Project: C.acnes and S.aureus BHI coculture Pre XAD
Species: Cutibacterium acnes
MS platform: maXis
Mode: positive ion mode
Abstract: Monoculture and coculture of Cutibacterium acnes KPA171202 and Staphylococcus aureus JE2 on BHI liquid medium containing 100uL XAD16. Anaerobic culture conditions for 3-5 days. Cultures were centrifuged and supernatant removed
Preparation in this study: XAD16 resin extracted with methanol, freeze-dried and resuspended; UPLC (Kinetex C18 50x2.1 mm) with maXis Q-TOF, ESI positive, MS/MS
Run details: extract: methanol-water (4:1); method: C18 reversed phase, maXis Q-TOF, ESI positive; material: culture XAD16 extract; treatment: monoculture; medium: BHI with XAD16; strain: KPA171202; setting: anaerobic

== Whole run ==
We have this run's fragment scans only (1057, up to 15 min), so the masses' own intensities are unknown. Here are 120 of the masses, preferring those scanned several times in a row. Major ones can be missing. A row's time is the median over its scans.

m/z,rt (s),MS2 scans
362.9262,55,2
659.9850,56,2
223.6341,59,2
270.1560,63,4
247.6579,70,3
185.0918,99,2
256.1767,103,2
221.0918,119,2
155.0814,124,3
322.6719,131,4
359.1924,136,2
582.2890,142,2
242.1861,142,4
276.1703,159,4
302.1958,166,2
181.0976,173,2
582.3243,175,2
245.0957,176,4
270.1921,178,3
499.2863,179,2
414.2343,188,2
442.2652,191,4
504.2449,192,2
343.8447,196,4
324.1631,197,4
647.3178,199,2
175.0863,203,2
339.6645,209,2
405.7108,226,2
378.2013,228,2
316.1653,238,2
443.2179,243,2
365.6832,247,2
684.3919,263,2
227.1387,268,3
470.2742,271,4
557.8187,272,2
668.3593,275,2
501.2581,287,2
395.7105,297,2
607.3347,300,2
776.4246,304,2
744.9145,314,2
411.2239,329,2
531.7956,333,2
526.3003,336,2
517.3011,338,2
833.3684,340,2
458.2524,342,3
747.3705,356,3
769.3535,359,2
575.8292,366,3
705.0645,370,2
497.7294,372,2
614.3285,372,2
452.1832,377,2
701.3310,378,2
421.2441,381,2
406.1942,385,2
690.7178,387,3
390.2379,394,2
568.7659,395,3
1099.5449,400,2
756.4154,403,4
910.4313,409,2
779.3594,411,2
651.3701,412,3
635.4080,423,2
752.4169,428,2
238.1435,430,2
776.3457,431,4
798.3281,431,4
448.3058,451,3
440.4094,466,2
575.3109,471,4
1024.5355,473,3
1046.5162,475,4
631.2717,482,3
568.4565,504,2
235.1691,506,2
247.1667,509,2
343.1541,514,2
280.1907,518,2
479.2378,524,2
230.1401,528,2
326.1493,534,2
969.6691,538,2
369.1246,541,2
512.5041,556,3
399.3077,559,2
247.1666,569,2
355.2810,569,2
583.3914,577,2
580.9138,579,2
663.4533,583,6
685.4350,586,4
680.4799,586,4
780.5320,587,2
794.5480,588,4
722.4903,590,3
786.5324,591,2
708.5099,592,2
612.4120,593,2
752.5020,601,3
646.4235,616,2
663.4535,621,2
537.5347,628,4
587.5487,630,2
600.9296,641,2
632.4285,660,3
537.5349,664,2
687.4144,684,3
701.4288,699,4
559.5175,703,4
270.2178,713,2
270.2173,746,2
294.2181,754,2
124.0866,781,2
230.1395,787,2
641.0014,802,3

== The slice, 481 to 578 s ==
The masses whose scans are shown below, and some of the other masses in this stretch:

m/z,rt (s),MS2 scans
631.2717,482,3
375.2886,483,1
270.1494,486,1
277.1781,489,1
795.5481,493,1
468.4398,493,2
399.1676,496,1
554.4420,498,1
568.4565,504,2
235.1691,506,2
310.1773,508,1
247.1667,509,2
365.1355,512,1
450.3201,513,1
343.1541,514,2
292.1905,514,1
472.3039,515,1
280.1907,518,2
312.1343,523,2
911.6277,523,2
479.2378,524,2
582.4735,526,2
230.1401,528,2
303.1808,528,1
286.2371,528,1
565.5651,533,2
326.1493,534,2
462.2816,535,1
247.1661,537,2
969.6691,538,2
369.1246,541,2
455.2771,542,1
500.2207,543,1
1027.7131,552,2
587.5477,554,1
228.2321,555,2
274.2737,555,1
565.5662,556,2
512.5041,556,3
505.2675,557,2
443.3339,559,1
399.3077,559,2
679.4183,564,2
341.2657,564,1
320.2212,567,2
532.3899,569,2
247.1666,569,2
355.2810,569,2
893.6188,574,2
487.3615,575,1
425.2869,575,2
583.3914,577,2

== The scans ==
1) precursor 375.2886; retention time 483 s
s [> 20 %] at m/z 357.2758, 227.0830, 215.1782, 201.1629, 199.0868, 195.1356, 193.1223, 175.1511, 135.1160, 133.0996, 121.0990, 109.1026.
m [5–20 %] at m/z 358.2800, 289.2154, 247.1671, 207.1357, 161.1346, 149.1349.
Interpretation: The ion is C24H39O3+.

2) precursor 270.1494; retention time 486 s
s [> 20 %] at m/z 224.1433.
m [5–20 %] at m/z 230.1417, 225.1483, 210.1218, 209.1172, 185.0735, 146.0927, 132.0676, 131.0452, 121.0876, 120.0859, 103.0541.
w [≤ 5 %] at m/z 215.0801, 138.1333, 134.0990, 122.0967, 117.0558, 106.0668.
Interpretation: Ion C17H20NO2+, likely [M+H]+ of C17H19NO2; structure open. This scan alone may not settle the call.
Assigned peaks: 224.1433 = C16H18N+ (loss of CH2O2); 122.0967 = C8H12N+; 121.0876 = C8H11N+•; 103.0541 = C8H7+

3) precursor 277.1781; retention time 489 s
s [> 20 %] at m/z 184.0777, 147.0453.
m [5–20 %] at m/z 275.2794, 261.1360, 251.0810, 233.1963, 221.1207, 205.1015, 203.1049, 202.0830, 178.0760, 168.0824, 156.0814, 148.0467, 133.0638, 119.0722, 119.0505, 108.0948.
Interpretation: The ion is C17H25O3+. This scan alone may not settle the call.

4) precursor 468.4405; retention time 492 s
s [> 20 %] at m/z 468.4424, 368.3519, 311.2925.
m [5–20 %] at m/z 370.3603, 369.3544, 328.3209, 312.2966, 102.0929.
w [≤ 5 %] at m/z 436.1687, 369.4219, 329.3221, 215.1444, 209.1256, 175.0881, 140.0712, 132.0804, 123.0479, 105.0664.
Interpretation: Tentatively CCCCCCCCCCCCCCCCCC(=O)OCCN1C(C)(C)CC(O)CC1(C)C or a related isomer (C29H57NO3, [M+H]+). This scan alone may not settle the call.
Assigned peaks: 468.4424 = precursor; 368.3519 = C23H46NO2+; 328.3209 = C20H42NO2+; 311.2925 = C20H39O2+; 140.0712 = C7H10NO2+

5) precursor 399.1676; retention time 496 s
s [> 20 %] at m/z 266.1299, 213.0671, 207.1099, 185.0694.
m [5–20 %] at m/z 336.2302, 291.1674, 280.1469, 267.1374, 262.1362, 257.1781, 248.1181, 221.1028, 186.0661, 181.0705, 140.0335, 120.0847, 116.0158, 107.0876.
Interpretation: Ion C20H23N4O5+, likely [M+H]+ of C20H22N4O5; structure open. Class: Carboxylic acids and derivatives. This scan alone may not settle the call.
Assigned peaks: 267.1374 = C18H19O2+; 248.1181 = C16H14N3+; 221.1028 = C10H13N4O2+; 186.0661 = C10H8N3O+; 140.0335 = C6H6NO3+
Ranked candidates for C20H22N4O5 [M+H]+: CC(C)C(NC(=O)c1cc2c(cn1)[nH]c1ccccc12)C(=O)NC(CO)C(=O)O (in silico) (18%); something else (82%)

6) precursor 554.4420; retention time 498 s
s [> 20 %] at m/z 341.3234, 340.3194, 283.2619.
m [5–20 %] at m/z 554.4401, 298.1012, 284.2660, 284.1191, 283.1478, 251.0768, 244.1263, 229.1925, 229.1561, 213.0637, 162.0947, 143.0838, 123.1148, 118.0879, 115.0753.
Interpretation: The ion is C32H60NO6+. Class: Fatty Acyls. This scan alone may not settle the call.
Assigned peaks: 554.4401 = precursor; 340.3194 = C21H42NO2+; 283.2619 = C18H35O2+; 115.0753 = C6H11O2+

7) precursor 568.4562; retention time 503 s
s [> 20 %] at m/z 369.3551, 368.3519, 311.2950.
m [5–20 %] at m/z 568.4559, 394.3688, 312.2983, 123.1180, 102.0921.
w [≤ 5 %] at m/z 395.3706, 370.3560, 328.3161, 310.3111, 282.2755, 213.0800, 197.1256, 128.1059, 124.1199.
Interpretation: Ion C33H62NO6+, likely [M+H]+ of C33H61NO6; structure open. This scan alone may not settle the call.
Assigned peaks: 568.4559 = precursor; 394.3688 = C25H48NO2+; 368.3519 = C23H46NO2+; 311.2950 = C20H39O2+; 102.0921 = C5H12NO+
Ranked candidates for C33H61NO6 [M+H]+: CCCCCCCCCCCCCCCCCC(=O)OCCN1C(C)(C)CC(OC(=O)CCC(=O)O)CC1(C)C (in silico) (18%); something else (82%)

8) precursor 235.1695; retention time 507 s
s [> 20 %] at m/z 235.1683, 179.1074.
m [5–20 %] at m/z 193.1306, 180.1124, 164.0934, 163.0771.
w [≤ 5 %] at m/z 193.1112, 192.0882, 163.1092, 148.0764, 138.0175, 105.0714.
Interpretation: [M+H]+ of C15H22O2; best candidate, uncertain: 3,5-Ditert-butyl-4-hydroxybenzaldehyde, CC(C)(C)c1cc(C=O)cc(C(C)(C)C)c1O. This scan alone may not settle the call.
Assigned peaks: 235.1683 = precursor; 179.1074 = C11H15O2+ (loss of C4H8)
Ranked candidates for C15H22O2 [M+H]+: 3,5-Ditert-butyl-4-hydroxybenzaldehyde, CC(C)(C)c1cc(C=O)cc(C(C)(C)C)c1O (68%); 3,5-Di-tert-butylsalicylaldehyde, CC(C)(C)c1cc(C=O)c(O)c(C(C)(C)C)c1 (17%); something else (15%)

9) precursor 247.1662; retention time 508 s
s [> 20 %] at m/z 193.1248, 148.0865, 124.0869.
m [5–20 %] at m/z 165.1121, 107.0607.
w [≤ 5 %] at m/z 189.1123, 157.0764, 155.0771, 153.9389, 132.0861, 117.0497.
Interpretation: Ion formula probably C12H19N6+.
Assigned peaks: 189.1123 = C10H13N4+ (loss of C2H6N2); 157.0764 = C10H9N2+ (loss of C2H10N4); 148.0865 = C8H10N3+ (loss of C4H9N3); 124.0869 = C6H10N3+; 107.0607 = C6H7N2+

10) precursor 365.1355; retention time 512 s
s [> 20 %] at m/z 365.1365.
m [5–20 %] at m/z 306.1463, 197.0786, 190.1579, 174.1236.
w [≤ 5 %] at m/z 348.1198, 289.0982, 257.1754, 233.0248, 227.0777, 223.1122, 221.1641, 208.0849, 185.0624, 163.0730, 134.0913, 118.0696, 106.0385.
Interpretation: Ion formula probably C20H22NaO5+. This scan alone may not settle the call.

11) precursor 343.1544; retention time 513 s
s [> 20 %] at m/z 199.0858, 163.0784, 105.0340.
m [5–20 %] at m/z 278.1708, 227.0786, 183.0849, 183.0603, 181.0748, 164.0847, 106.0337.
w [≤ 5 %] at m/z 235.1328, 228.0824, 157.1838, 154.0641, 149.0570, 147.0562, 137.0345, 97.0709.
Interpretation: [M+H]+ of C20H22O5; best candidate, uncertain: Di(propylene glycol) dibenzoate, CC(COCC(C)OC(=O)c1ccccc1)OC(=O)c1ccccc1. Class: Benzene and substituted derivatives. This scan alone may not settle the call.
Assigned peaks: 235.1328 = C14H19O3+; 105.0340 = C7H5O+
Ranked candidates for C20H22O5 [M+H]+: Di(propylene glycol) dibenzoate, CC(COCC(C)OC(=O)c1ccccc1)OC(=O)c1ccccc1 (57%); 2-(2-benzoyloxypropoxy)propyl benzoate, CC(COC(=O)c1ccccc1)OCC(C)OC(=O)c1ccccc1 (10%); 3-(3-benzoyloxypropoxy)propyl benzoate, O=C(OCCCOCCCOC(=O)c1ccccc1)c1ccccc1 (9%); 2-(1-benzoyloxypropan-2-yloxy)propyl benzoate, CC(COC(=O)c1ccccc1)OC(C)COC(=O)c1ccccc1 (8%); something else (16%)

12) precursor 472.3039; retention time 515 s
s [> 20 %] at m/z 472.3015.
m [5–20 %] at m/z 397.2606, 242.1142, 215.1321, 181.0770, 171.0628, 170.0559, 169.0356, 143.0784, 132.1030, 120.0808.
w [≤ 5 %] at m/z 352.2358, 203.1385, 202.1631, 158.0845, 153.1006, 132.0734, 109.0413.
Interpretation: Ion formula probably C26H43NNaO5+. This scan alone may not settle the call.

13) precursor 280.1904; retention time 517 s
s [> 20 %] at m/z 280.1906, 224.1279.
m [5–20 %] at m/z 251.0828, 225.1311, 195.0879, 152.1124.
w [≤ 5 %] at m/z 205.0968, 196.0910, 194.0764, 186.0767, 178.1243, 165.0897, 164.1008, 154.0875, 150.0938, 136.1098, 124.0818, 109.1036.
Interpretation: Ion formula probably C16H26NO3+. This scan alone may not settle the call.
Assigned peaks: 280.1906 = precursor; 224.1279 = C12H18NO3+ (loss of C4H8)

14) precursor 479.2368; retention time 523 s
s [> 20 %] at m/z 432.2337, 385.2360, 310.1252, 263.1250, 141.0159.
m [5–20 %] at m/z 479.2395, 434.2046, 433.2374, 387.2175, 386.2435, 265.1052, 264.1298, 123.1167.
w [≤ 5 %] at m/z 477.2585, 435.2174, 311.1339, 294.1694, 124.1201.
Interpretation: Ion C22H36N2NaO8+, likely [M+Na]+ of C22H36N2O8; structure open.
Assigned peaks: 479.2395 = precursor; 310.1252 = C13H21NNaO6+; 294.1694 = C16H24NO4+; 265.1052 = C12H18NaO5+; 263.1250 = C13H20NaO4+; 141.0159 = C4H6NaO4+; 123.1167 = C9H15+

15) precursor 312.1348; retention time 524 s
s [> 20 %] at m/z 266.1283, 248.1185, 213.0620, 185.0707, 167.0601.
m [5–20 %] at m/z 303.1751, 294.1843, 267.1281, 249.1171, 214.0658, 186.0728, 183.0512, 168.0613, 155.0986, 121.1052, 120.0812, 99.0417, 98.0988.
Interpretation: Ion C17H18N3O3+, likely [M+H]+ of C17H17N3O3; structure open. This scan alone may not settle the call.
Assigned peaks: 266.1283 = C16H16N3O+ (loss of CH2O2); 248.1185 = C16H14N3+ (loss of CH2O2 + H2O); 185.0707 = C11H9N2O+; 167.0601 = C11H7N2+; 120.0812 = C8H10N+
Ranked candidates for C17H17N3O3 [M+H]+: CC(C)C(NC(=O)c1cc2c(cn1)[nH]c1ccccc12)C(=O)O (28%); CC(C)C(NC(=O)c1nccc2c1[nH]c1ccccc12)C(=O)O (in silico) (8%); something else (64%)

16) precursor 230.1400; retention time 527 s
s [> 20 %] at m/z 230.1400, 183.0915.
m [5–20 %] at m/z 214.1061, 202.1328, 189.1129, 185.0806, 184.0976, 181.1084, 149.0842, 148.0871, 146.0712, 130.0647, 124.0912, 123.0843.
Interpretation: Ion formula probably C12H16N5+. This scan alone may not settle the call.

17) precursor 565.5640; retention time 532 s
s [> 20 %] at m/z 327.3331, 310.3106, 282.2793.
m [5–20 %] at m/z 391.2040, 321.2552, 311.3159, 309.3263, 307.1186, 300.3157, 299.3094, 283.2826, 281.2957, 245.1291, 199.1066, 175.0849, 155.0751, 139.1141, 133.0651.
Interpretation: Tentatively N-[2-(hexadecanoylamino)ethyl]octadecanamide, CCCCCCCCCCCCCCCCCC(=O)NCCNC(=O)CCCCCCCCCCCCCCC or a related isomer (C36H72N2O2, [M+H]+). This scan alone may not settle the call.
Assigned peaks: 310.3106 = C20H40NO+; 309.3263 = C20H41N2+; 282.2793 = C18H36NO+; 281.2957 = C18H37N2+; 133.0651 = C9H9O+

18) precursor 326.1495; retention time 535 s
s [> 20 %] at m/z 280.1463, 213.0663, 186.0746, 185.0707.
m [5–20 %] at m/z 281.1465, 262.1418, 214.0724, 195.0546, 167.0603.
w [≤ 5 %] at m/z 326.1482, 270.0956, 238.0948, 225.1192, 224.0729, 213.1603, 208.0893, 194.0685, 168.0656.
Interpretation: Tentatively CC(C)CC(NC(=O)c1cc2c(cn1)[nH]c1ccccc12)C(=O)O or a related isomer (C18H19N3O3, [M+H]+). Class: Carboxylic acids and derivatives.
Assigned peaks: 326.1482 = precursor; 213.0663 = C12H9N2O2+; 195.0546 = C12H7N2O+; 185.0707 = C11H9N2O+; 167.0603 = C11H7N2+

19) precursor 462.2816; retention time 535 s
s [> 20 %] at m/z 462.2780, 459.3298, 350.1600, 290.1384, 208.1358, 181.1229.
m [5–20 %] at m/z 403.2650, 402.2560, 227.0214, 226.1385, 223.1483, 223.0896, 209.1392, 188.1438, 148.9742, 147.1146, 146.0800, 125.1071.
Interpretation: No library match. Formula: undetermined. Low-mass fragments fit 125.1071 C7H13N2+.

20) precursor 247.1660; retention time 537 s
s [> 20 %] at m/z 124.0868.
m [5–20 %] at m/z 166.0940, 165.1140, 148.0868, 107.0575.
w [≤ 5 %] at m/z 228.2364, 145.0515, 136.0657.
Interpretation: Ion formula probably C12H19N6+.
Assigned peaks: 165.1140 = C8H13N4+ (loss of C4H6N2); 148.0868 = C8H10N3+ (loss of C4H9N3); 145.0515 = C7H5N4+; 124.0868 = C6H10N3+

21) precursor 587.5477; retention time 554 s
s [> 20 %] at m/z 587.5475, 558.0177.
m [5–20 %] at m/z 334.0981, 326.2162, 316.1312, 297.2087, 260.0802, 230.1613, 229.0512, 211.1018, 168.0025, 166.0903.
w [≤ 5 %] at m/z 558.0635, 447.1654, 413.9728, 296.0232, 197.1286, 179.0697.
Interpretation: The ion is C36H72N2NaO2+. Another ion of the same compound would help confirm this.

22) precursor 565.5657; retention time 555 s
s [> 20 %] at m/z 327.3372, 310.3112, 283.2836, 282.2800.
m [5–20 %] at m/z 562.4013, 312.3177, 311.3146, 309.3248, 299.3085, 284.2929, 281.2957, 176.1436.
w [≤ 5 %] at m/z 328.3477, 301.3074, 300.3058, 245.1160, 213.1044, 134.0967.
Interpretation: Likely N-[2-(hexadecanoylamino)ethyl]octadecanamide, CCCCCCCCCCCCCCCCCC(=O)NCCNC(=O)CCCCCCCCCCCCCCC or a close isomer (C36H72N2O2, [M+H]+).
Assigned peaks: 327.3372 = C20H43N2O+; 310.3112 = C20H40NO+; 309.3248 = C20H41N2+; 282.2800 = C18H36NO+; 281.2957 = C18H37N2+; 176.1436 = C12H18N+; 134.0967 = C9H12N+

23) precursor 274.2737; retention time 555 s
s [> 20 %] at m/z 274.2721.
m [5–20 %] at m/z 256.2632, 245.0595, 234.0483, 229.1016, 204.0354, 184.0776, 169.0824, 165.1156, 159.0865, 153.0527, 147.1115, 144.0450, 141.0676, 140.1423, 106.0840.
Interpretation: The ion is C16H36NO2+.

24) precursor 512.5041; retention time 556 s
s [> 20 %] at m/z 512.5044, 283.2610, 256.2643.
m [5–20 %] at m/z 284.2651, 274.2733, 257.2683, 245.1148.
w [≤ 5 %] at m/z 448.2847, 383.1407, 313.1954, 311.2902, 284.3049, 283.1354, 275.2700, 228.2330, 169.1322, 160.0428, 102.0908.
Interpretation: The ion is C32H66NO3+. This scan alone may not settle the call.

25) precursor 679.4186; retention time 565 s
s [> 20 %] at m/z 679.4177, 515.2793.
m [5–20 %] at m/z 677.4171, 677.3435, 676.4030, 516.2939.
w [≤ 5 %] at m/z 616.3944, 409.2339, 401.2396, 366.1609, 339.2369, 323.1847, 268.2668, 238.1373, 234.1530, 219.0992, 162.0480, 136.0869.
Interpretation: Ion formula probably C39H60NaO8+. Another ion of the same compound would help confirm this.

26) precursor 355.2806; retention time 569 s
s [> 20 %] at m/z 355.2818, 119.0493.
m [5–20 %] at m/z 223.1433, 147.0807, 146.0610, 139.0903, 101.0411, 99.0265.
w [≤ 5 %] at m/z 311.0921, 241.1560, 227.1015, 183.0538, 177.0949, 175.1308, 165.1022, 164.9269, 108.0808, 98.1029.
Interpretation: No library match. Formula: undetermined. Low-mass fragments fit 108.0808 C7H10N+.

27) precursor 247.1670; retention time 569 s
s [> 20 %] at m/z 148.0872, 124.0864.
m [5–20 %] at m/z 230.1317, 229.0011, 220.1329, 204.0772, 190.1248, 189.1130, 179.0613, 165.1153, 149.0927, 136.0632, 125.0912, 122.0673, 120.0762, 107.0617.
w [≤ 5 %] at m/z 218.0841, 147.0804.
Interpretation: The ion is C12H19N6+. This scan alone may not settle the call.
Assigned peaks: 189.1130 = C10H13N4+ (loss of C2H6N2); 148.0872 = C8H10N3+ (loss of C4H9N3); 124.0864 = C6H10N3+

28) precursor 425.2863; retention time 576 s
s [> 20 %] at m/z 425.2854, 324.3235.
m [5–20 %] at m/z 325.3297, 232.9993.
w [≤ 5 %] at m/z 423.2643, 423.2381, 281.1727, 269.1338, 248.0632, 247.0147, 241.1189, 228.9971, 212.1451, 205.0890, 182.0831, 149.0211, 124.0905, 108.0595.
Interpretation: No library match. Formula: undetermined.

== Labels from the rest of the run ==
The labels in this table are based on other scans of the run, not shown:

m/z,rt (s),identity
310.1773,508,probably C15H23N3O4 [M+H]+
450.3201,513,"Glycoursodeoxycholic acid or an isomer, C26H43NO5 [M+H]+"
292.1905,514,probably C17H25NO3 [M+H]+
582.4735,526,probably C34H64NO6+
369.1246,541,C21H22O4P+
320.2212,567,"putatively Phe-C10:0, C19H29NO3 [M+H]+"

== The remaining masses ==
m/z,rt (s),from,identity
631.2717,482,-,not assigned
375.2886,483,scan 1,probably C24H39O3+
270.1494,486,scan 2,probably C17H19NO2 [M+H]+
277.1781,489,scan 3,probably C17H25O3+
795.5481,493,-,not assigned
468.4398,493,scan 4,"tentatively CCCCCCCCCCCCCCCCCC(=O)OCCN1C(C)(C)CC(O)CC1(C)C or an isomer, C29H57NO3 [M+H]+, usually a lab contaminant"
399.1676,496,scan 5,probably C20H22N4O5 [M+H]+
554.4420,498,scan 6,probably C32H60NO6+
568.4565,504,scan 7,probably C33H61NO6 [M+H]+
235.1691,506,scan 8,"tentatively 3,5-Ditert-butyl-4-hydroxybenzaldehyde, C15H22O2 [M+H]+, usually a lab contaminant"
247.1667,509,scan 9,tentatively C12H19N6+
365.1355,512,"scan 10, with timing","probably [M+Na]+ of the molecule that gives 343.1541 (tentatively Di(propylene glycol) dibenzoate), usually a lab contaminant"
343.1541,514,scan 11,"tentatively Di(propylene glycol) dibenzoate, C20H22O5 [M+H]+, usually a lab contaminant"
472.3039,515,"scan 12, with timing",probably [M+Na]+ of the molecule that gives 450.3201 (Glycoursodeoxycholic acid or an isomer)
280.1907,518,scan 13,tentatively C16H26NO3+
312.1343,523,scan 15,probably C17H17N3O3 [M+H]+
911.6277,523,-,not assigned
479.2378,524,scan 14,probably C22H36N2O8 [M+Na]+
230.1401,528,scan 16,tentatively C12H16N5+
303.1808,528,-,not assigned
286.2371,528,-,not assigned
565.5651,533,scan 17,"tentatively N-[2-(hexadecanoylamino)ethyl]octadecanamide or an isomer, C36H72N2O2 [M+H]+, usually a lab contaminant"
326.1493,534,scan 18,"tentatively CC(C)CC(NC(=O)c1cc2c(cn1)[nH]c1ccccc12)C(=O)O or an isomer, C18H19N3O3 [M+H]+"
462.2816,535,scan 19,not assigned
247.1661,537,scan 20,tentatively C12H19N6+
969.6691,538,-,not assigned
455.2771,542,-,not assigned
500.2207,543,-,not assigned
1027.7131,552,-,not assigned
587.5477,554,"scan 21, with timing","probably [M+Na]+ of the molecule that gives 565.5662 (likely N-[2-(hexadecanoylamino)ethyl]octadecanamide or an isomer), usually a lab contaminant"
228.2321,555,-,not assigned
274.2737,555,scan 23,probably C16H36NO2+
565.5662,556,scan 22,"likely N-[2-(hexadecanoylamino)ethyl]octadecanamide or an isomer, C36H72N2O2 [M+H]+, usually a lab contaminant"
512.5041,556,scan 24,probably C32H66NO3+
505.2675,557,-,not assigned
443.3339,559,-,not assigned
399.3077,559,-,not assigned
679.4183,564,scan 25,tentatively C39H60NaO8+
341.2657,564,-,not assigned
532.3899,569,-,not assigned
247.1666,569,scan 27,probably C12H19N6+
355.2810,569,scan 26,not assigned
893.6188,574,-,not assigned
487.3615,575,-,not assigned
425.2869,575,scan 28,not assigned
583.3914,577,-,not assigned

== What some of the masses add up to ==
- At 513 s, 2 masses probably come from one molecule, Glycoursodeoxycholic acid or an isomer (C26H43NO5): 450.3201 [M+H]+ and 472.3039 [M+Na]+.
- At 514 s, 2 masses probably come from one molecule, tentatively Di(propylene glycol) dibenzoate (C20H22O5), usually a lab contaminant: 343.1541 [M+H]+ and 365.1355 [M+Na]+.
- At 556 s, 2 masses probably come from one molecule, likely N-[2-(hexadecanoylamino)ethyl]octadecanamide or an isomer (C36H72N2O2), usually a lab contaminant: 565.5662 [M+H]+ and 587.5477 [M+Na]+.